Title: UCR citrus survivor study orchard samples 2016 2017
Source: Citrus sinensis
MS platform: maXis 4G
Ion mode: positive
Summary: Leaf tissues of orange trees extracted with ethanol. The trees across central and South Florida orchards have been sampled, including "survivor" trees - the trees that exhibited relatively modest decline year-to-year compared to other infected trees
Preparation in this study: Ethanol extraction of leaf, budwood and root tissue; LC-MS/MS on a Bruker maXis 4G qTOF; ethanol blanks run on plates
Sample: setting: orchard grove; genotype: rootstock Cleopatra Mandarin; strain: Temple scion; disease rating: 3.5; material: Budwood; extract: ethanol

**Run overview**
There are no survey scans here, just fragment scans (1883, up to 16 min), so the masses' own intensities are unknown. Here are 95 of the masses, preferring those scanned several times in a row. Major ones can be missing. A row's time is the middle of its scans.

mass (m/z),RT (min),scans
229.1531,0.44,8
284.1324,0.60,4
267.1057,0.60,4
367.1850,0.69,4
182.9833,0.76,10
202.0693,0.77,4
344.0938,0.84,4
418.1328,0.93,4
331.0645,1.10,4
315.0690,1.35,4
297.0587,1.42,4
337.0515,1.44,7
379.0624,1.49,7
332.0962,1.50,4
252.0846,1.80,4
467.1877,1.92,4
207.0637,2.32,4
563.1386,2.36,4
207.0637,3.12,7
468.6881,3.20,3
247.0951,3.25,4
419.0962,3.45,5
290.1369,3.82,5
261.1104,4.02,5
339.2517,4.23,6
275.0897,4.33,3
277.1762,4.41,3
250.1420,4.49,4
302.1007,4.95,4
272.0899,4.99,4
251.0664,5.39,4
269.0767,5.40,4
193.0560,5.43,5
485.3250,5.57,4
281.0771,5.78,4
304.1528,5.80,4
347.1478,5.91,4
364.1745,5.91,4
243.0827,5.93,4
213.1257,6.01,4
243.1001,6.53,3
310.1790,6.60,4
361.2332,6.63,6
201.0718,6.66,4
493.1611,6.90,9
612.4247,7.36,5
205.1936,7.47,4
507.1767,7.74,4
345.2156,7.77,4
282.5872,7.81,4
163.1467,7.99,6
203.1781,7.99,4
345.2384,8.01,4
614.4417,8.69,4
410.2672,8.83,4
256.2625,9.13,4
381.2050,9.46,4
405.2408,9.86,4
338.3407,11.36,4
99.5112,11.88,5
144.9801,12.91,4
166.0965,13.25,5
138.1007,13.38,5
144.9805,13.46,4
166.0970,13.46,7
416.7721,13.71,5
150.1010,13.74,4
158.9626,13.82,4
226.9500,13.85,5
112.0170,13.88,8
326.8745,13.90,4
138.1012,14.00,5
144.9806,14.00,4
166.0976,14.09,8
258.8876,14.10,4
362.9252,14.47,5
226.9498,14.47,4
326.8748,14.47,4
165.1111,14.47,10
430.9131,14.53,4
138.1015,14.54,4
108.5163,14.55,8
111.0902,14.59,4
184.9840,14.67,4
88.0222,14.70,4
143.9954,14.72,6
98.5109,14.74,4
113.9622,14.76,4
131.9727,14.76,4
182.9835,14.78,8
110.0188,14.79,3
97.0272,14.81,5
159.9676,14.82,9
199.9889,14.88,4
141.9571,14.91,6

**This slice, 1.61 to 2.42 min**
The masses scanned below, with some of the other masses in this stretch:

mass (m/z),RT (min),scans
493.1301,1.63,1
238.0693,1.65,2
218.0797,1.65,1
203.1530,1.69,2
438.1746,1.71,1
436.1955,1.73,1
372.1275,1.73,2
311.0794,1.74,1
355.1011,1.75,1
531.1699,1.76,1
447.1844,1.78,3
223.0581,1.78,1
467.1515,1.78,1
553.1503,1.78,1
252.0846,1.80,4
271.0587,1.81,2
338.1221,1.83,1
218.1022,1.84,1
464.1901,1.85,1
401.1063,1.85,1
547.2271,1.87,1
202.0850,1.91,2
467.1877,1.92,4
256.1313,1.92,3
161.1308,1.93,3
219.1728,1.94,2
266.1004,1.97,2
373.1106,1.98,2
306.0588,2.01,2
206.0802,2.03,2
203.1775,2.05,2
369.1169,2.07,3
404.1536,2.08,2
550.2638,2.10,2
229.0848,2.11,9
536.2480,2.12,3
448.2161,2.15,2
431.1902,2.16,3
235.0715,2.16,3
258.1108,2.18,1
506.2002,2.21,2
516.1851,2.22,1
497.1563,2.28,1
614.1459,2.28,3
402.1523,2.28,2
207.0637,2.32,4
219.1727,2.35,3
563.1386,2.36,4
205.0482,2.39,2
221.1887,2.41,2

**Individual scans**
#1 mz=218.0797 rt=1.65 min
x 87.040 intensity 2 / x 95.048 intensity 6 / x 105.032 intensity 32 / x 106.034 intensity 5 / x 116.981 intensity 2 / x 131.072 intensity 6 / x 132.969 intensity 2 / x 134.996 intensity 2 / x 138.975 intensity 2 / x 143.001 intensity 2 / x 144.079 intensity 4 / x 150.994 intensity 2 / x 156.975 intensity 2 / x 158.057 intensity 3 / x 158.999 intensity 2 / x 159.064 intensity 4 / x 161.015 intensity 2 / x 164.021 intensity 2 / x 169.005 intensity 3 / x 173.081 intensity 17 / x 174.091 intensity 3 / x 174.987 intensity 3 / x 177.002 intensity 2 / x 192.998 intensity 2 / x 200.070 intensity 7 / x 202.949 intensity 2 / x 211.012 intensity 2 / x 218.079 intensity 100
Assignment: [M+H]+ of C12H11NO3; best candidate, uncertain: 2-(1-methyl-4-oxoquinolin-2-yl)acetic acid, Cn1c(CC(=O)O)cc(=O)c2ccccc21. Estimated probability 0.55. Likely class: Quinolines and derivatives.
Possible structures for C12H11NO3 [M+H]+ (probability): 2-(1-methyl-4-oxoquinolin-2-yl)acetic acid, Cn1c(CC(=O)O)cc(=O)c2ccccc21: 0.55 | 2-(1-methyl-2-oxoquinolin-4-yl)acetic acid, Cn1c(=O)cc(CC(=O)O)c2ccccc21: 0.06 | none of these: 0.39
Assigned peaks: m/z 218.079 C12H12NO3+ (precursor) | m/z 200.070 C12H10NO2+ | m/z 174.091 C11H12NO+ | m/z 144.079 C10H10N+ | m/z 105.032 C7H5O+ | m/z 95.048 C6H7O+

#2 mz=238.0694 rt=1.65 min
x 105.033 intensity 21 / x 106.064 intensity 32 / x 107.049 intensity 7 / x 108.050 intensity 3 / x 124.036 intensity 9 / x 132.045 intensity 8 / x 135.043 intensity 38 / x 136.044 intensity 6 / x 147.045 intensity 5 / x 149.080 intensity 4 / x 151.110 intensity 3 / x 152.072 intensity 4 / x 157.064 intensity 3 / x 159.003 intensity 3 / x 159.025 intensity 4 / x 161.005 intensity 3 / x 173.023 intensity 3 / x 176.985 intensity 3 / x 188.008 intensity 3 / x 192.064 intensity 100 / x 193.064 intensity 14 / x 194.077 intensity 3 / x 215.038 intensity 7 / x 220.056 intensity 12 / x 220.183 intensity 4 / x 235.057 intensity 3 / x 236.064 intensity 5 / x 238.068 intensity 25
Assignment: [M+H]+ of C11H11NO5; best candidate, uncertain: 3-[[carboxy(phenyl)methyl]amino]-3-oxopropanoic acid, O=C(O)CC(=O)NC(C(=O)O)c1ccccc1. Estimated probability 0.69. Likely class: Carboxylic acids and derivatives.
Possible structures for C11H11NO5 [M+H]+ (probability): 3-[[carboxy(phenyl)methyl]amino]-3-oxopropanoic acid, O=C(O)CC(=O)NC(C(=O)O)c1ccccc1: 0.69 | none of these: 0.31
Assigned peaks: m/z 238.068 C11H12NO5+ (precursor) | m/z 192.064 C10H10NO3+ | m/z 135.043 C8H7O2+ | m/z 107.049 C7H7O+ | m/z 106.064 C7H8N+ | m/z 105.033 C7H5O+

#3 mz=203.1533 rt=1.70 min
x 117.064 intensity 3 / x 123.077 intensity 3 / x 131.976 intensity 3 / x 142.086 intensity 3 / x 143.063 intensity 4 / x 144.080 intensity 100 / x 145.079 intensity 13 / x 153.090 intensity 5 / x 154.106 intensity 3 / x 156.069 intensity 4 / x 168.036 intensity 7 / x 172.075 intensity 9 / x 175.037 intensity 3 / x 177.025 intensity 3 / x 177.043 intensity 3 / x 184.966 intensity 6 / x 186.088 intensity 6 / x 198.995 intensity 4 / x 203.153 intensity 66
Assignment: Ion C13H19N2+, likely [M+H]+ of C13H18N2; structure open. This scan alone may not settle the call. Estimated probability 0.85.
Assigned peaks: m/z 203.153 C13H19N2+ (precursor) | m/z 144.080 C10H10N+

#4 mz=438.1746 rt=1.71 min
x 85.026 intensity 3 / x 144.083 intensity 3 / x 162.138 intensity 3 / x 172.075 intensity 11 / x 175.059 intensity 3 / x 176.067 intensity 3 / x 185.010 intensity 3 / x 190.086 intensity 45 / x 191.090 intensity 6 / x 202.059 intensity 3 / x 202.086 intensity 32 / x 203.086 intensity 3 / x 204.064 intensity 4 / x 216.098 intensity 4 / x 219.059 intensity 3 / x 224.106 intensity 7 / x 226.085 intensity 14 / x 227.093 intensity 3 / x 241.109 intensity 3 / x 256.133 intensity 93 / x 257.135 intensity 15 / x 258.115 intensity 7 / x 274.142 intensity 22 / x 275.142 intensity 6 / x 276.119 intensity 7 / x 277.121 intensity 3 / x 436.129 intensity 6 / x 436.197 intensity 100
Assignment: Best ion formula, uncertain: C21H28NO9+. Estimated probability 0.51.
Assigned peaks: m/z 276.119 C15H18NO4+ | m/z 275.142 C20H19O+ | m/z 274.142 C16H20NO3+ | m/z 258.115 C8H20NO8+ | m/z 256.133 C16H18NO2+ | m/z 226.085 C14H12NO2+ | m/z 224.106 C15H14NO+ | m/z 204.064 C11H10NO3+ | m/z 202.086 C12H12NO2+ | m/z 190.086 C11H12NO2+ | m/z 172.075 C11H10NO+

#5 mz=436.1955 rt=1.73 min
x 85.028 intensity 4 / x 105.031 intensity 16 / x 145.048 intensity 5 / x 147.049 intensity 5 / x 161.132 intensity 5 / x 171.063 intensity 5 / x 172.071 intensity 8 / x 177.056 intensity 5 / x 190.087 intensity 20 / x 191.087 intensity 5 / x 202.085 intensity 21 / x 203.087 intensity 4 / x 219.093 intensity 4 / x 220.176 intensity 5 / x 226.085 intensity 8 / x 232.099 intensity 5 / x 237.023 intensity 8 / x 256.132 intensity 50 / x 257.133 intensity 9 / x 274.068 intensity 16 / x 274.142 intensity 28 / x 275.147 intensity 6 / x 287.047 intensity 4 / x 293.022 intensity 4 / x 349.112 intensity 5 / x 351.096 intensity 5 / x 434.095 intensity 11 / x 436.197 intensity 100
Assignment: Best ion formula, uncertain: C22H30NO8+. Estimated probability 0.73.
Assigned peaks: m/z 436.197 C22H30NO8+ (precursor) | m/z 274.142 C16H20NO3+ | m/z 274.068 C14H12NO5+ | m/z 256.132 C16H18NO2+ | m/z 226.085 C14H12NO2+ | m/z 202.085 C12H12NO2+ | m/z 171.063 C8H11O4+ | m/z 161.132 C12H17+ | m/z 145.048 C6H9O4+ | m/z 105.031 C7H5O+ | m/z 85.028 C4H5O2+

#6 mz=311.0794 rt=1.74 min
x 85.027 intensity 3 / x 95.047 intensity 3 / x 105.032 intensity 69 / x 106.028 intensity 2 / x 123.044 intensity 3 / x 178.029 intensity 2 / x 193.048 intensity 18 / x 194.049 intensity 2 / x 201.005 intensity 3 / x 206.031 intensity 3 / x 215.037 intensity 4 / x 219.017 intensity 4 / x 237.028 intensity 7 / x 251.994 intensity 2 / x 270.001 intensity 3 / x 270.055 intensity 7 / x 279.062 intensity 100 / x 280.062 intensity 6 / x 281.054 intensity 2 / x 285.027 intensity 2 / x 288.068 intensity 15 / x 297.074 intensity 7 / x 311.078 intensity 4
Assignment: Reads as metal adduct ion. Estimated probability 0.61.

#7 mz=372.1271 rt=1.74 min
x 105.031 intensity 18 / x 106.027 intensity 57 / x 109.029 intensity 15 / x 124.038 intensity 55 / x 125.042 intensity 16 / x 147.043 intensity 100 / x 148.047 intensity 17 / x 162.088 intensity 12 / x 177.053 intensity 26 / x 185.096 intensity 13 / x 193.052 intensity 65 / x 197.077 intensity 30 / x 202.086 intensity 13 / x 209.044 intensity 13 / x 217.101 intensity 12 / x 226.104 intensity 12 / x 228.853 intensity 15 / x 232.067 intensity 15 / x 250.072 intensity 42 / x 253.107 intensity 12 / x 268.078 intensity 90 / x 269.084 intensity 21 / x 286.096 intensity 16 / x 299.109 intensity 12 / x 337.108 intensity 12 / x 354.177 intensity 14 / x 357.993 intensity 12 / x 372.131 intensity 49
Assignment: Ion C16H22NO9+, likely [M+H]+ of C16H21NO9; structure open. This scan alone may not settle the call. Estimated probability 0.92.
Possible structures for C16H21NO9 [M+H]+ (probability): CC(C)(OC1OC(COC(=O)c2cccnc2)C(O)C(O)C1O)C(=O)O (in silico): 0.12 | none of these: 0.88
Assigned peaks: m/z 299.109 C14H19O7+ | m/z 269.084 C9H17O9+ | m/z 268.078 C12H14NO6+ | m/z 253.107 C13H17O5+ | m/z 226.104 C11H16NO4+ | m/z 202.086 C12H12NO2+ | m/z 185.096 C13H13O+ | m/z 177.053 C10H9O3+ | m/z 147.043 C9H7O2+ | m/z 124.038 C6H6NO2+ | m/z 109.029 C6H5O2+ | m/z 106.027 C6H4NO+ | m/z 105.031 C7H5O+

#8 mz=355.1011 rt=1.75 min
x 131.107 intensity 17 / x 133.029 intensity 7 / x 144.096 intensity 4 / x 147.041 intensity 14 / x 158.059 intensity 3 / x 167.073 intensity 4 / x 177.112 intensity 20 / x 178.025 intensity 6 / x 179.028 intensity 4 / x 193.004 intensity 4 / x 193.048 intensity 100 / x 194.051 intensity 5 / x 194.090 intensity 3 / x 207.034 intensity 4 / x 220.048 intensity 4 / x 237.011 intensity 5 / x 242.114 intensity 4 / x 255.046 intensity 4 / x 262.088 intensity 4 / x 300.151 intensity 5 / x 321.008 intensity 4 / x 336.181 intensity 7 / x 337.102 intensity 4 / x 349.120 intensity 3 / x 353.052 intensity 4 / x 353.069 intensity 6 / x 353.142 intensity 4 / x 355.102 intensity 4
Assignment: Best ion formula, uncertain: C16H19O9+. This scan alone may not settle the call. Estimated probability 0.85.
Assigned peaks: m/z 355.102 C16H19O9+ (precursor) | m/z 193.048 C10H9O4+ | m/z 147.041 C9H7O2+ | m/z 133.029 C8H5O2+

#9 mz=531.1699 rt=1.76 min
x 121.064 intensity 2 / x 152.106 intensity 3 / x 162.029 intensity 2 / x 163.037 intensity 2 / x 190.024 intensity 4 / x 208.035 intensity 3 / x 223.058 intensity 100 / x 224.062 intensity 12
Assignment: Best ion formula, uncertain: C23H31O14+. This ion alone may not settle the call. Estimated probability 0.59.
Assigned peaks: m/z 223.058 C11H11O5+

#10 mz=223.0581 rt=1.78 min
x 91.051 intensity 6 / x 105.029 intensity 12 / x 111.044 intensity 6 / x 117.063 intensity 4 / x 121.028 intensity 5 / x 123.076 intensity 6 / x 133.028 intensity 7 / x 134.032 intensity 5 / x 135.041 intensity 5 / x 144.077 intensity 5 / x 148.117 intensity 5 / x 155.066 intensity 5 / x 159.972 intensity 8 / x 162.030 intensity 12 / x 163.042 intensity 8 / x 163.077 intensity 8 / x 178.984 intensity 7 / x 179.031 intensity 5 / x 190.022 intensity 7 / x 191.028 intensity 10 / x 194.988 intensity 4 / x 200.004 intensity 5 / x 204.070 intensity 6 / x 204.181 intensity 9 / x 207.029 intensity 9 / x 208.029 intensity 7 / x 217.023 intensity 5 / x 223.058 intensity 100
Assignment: Ion formula C11H11O5+; adduct and structure open. This scan alone may not settle the call.

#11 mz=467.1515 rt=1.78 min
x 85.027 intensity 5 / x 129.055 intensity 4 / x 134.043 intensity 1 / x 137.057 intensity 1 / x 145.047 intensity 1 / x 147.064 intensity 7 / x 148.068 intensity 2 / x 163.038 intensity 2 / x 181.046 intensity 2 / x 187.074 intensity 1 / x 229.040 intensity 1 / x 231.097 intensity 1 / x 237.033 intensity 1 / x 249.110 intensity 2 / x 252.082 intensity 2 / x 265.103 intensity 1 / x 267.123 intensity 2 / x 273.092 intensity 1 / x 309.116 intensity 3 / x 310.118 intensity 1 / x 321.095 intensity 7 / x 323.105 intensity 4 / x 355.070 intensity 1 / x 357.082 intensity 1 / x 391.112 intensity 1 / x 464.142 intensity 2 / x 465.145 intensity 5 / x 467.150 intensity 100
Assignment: Best ion formula, uncertain: C20H28NaO11+. Estimated probability 0.57.
Assigned peaks: m/z 467.150 C20H28NaO11+ (precursor) | m/z 323.105 C14H20NaO7+ | m/z 321.095 C16H17O7+ | m/z 309.116 C12H21O9+ | m/z 249.110 C14H17O4+ | m/z 231.097 C12H16NaO3+ | m/z 187.074 C12H11O2+ | m/z 181.046 C7H10NaO4+ | m/z 163.038 C9H7O3+ | m/z 147.064 C6H11O4+ | m/z 145.047 C6H9O4+ | m/z 129.055 C6H9O3+ | m/z 85.027 C4H5O2+

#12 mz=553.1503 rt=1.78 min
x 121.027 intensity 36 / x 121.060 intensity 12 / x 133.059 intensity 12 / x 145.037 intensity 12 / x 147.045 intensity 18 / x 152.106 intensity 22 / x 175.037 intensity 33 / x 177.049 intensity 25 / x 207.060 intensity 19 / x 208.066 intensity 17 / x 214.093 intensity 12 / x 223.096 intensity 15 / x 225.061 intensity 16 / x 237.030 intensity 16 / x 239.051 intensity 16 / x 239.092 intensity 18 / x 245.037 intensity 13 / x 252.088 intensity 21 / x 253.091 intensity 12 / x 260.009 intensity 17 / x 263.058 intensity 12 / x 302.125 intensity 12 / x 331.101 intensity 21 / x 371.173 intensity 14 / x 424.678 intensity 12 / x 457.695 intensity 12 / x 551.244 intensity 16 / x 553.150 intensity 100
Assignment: Best ion formula, uncertain: C23H30NaO14+. This scan alone may not settle the call. Estimated probability 0.73.
Possible structures for C23H30O14 [M+Na]+ (probability): COc1c(O)c(OC2OC(COC3OC(C)C(O)C(O)C3O)C(O)C(O)C2O)cc2oc(C)cc(=O)c12: 0.08 | 2-methylchromone glycoside 1, COc1c(OC2OC(COC3OC(C)C(O)C(O)C3O)C(O)C(O)C2O)cc2oc(C)cc(=O)c2c1O: 0.05 | COc1cc2ccc(=O)oc2c(OC2OC(COC3OC(C)C(O)C(O)C3O)C(O)C(O)C2O)c1OC: 0.03 | none of these: 0.84
Assigned peaks: m/z 553.150 C23H30NaO14+ (precursor) | m/z 331.101 C14H19O9+ | m/z 263.058 C6H15O11+ | m/z 253.091 C9H17O8+ | m/z 223.096 C12H15O4+ | m/z 207.060 C9H12NaO4+ | m/z 177.049 C8H10NaO3+ | m/z 175.037 C10H7O3+ | m/z 121.060 C6H10NaO+ | m/z 121.027 C7H5O2+

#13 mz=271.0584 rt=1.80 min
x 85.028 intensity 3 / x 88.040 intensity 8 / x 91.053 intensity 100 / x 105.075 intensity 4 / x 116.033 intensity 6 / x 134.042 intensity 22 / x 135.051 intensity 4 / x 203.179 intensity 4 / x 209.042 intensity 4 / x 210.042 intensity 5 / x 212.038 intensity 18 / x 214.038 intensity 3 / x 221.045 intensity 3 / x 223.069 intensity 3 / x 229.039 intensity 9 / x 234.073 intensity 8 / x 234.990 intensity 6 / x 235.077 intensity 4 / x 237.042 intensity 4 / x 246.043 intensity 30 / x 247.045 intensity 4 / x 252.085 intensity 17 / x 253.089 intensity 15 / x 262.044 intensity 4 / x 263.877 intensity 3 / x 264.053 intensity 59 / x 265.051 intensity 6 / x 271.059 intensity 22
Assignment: Best ion formula, uncertain: C13H12NaO5+. This ion alone may not settle the call. Some main peaks are unassigned, so the spectrum may be mixed.

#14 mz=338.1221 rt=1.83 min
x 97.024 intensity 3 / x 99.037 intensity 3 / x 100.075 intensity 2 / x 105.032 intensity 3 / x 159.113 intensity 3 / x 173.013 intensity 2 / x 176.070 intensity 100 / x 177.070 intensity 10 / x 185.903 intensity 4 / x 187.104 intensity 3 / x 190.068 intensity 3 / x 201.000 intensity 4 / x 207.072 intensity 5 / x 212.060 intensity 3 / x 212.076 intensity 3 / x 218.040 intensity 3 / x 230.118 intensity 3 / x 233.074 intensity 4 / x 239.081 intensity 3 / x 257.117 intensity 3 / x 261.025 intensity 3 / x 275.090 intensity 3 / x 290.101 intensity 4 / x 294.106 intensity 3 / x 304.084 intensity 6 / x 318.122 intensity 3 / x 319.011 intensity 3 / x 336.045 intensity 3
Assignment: Ion C16H20NO7+, likely [M+H]+ of C16H19NO7; structure open. This scan alone may not settle the call. Estimated probability 0.88.
Possible structures for C16H19NO7 [M+H]+ (probability): Cn1c(=O)cc(OC2OC(CO)C(O)C(O)C2O)c2ccccc21 (in silico): 0.11 | none of these: 0.89
Assigned peaks: m/z 201.000 C7H5O7+ | m/z 176.070 C10H10NO2+

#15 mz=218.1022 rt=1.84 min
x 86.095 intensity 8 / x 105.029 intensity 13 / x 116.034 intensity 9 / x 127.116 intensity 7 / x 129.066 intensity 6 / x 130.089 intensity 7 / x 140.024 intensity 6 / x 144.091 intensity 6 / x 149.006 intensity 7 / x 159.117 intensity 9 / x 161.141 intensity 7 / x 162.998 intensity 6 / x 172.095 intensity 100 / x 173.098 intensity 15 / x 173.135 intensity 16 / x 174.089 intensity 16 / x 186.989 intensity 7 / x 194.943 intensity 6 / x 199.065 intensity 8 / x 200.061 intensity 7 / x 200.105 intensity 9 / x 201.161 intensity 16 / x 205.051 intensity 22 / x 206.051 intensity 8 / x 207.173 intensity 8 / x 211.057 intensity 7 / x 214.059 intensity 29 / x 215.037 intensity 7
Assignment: Best ion formula, uncertain: C9H16NO5+.

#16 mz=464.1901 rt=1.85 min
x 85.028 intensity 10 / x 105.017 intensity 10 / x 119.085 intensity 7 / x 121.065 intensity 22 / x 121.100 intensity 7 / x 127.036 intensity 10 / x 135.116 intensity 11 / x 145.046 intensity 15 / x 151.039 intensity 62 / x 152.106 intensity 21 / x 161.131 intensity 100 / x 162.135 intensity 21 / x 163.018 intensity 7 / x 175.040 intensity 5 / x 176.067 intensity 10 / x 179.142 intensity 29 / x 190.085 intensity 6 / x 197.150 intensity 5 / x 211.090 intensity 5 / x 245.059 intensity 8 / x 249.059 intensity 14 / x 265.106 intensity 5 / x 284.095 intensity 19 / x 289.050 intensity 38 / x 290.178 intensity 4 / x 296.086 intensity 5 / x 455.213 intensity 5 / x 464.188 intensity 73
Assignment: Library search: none. No confident formula. Fragments with one fitting formula: 135.116 C10H15+, 121.100 C9H13+, 119.085 C9H11+, 105.017 C3H5O4+, 85.028 C4H5O2+.

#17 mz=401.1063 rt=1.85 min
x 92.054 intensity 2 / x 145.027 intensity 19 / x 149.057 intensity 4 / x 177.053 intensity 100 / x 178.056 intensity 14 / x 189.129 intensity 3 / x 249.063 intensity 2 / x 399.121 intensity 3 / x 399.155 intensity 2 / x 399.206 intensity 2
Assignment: Best ion formula, uncertain: C17H21O11+. This scan alone may not settle the call. Estimated probability 0.73.
Assigned peaks: m/z 177.053 C10H9O3+ | m/z 149.057 C9H9O2+ | m/z 145.027 C9H5O2+

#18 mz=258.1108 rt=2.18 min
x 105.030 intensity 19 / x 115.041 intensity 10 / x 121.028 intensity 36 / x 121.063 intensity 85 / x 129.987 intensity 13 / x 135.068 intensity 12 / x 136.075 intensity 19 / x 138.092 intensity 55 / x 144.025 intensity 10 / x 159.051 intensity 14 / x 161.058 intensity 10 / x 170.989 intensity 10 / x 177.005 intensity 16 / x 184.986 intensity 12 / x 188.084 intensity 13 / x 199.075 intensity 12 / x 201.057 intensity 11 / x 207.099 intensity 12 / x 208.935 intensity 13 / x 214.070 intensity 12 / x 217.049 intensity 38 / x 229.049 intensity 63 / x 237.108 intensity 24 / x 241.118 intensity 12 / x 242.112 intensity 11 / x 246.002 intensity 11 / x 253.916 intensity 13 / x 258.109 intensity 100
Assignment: Best ion formula, uncertain: C15H16NO3+. This scan alone may not settle the call.

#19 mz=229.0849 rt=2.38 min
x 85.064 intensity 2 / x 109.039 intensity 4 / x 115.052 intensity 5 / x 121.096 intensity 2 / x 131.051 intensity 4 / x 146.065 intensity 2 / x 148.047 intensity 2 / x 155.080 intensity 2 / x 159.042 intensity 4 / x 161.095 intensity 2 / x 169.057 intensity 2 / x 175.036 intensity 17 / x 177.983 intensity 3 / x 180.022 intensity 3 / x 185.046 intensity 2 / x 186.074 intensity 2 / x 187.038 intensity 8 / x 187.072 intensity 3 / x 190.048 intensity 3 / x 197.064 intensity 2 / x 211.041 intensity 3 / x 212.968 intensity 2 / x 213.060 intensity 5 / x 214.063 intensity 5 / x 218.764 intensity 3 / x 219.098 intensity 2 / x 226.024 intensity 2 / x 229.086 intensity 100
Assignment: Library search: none. No confident formula. Losses from the precursor: C2H2O to 187.072, C3H6 to 187.038.

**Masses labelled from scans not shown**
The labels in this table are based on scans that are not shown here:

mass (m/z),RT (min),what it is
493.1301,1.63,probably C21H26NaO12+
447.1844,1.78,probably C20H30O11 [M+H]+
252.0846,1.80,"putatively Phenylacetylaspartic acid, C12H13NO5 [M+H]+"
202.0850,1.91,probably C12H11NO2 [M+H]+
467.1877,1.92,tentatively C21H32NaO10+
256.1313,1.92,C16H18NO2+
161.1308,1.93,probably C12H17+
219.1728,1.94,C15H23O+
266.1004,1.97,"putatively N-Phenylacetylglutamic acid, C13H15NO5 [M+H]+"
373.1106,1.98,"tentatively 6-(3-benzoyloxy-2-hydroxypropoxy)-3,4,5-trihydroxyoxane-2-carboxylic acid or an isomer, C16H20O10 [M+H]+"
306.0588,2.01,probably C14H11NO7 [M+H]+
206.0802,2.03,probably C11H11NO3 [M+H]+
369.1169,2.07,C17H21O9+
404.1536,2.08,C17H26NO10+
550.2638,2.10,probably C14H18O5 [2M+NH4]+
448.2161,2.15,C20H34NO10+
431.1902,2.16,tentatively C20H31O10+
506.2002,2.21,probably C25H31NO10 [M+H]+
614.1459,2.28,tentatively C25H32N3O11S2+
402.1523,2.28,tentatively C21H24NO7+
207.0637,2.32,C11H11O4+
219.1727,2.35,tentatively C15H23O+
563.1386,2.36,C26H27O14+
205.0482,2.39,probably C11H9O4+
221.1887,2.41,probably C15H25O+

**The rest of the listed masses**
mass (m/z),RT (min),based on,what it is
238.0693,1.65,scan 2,"tentatively 3-[[carboxy(phenyl)methyl]amino]-3-oxopropanoic acid, C11H11NO5 [M+H]+"
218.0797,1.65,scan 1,"tentatively 2-(1-methyl-4-oxoquinolin-2-yl)acetic acid, C12H11NO3 [M+H]+"
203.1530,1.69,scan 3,probably C13H18N2 [M+H]+
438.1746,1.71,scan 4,tentatively C21H28NO9+
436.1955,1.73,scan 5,tentatively C22H30NO8+
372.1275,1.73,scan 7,probably C16H21NO9 [M+H]+
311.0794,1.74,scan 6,probably a metal adduct ion
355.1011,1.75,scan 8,tentatively C16H19O9+
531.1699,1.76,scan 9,tentatively C23H31O14+
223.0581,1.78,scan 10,probably C11H11O5+
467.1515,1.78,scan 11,tentatively C20H28NaO11+
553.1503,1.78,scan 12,tentatively C23H30NaO14+
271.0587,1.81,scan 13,tentatively C13H12NaO5+ (the spectrum may be mixed)
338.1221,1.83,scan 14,probably C16H19NO7 [M+H]+
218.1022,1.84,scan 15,tentatively C9H16NO5+
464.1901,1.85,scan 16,unlabelled
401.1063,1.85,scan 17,tentatively C17H21O11+
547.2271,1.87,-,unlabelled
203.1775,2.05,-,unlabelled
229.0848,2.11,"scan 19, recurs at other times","unlabelled (perhaps background, or a peak's tail)"
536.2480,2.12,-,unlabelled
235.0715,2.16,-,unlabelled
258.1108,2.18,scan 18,tentatively C15H16NO3+
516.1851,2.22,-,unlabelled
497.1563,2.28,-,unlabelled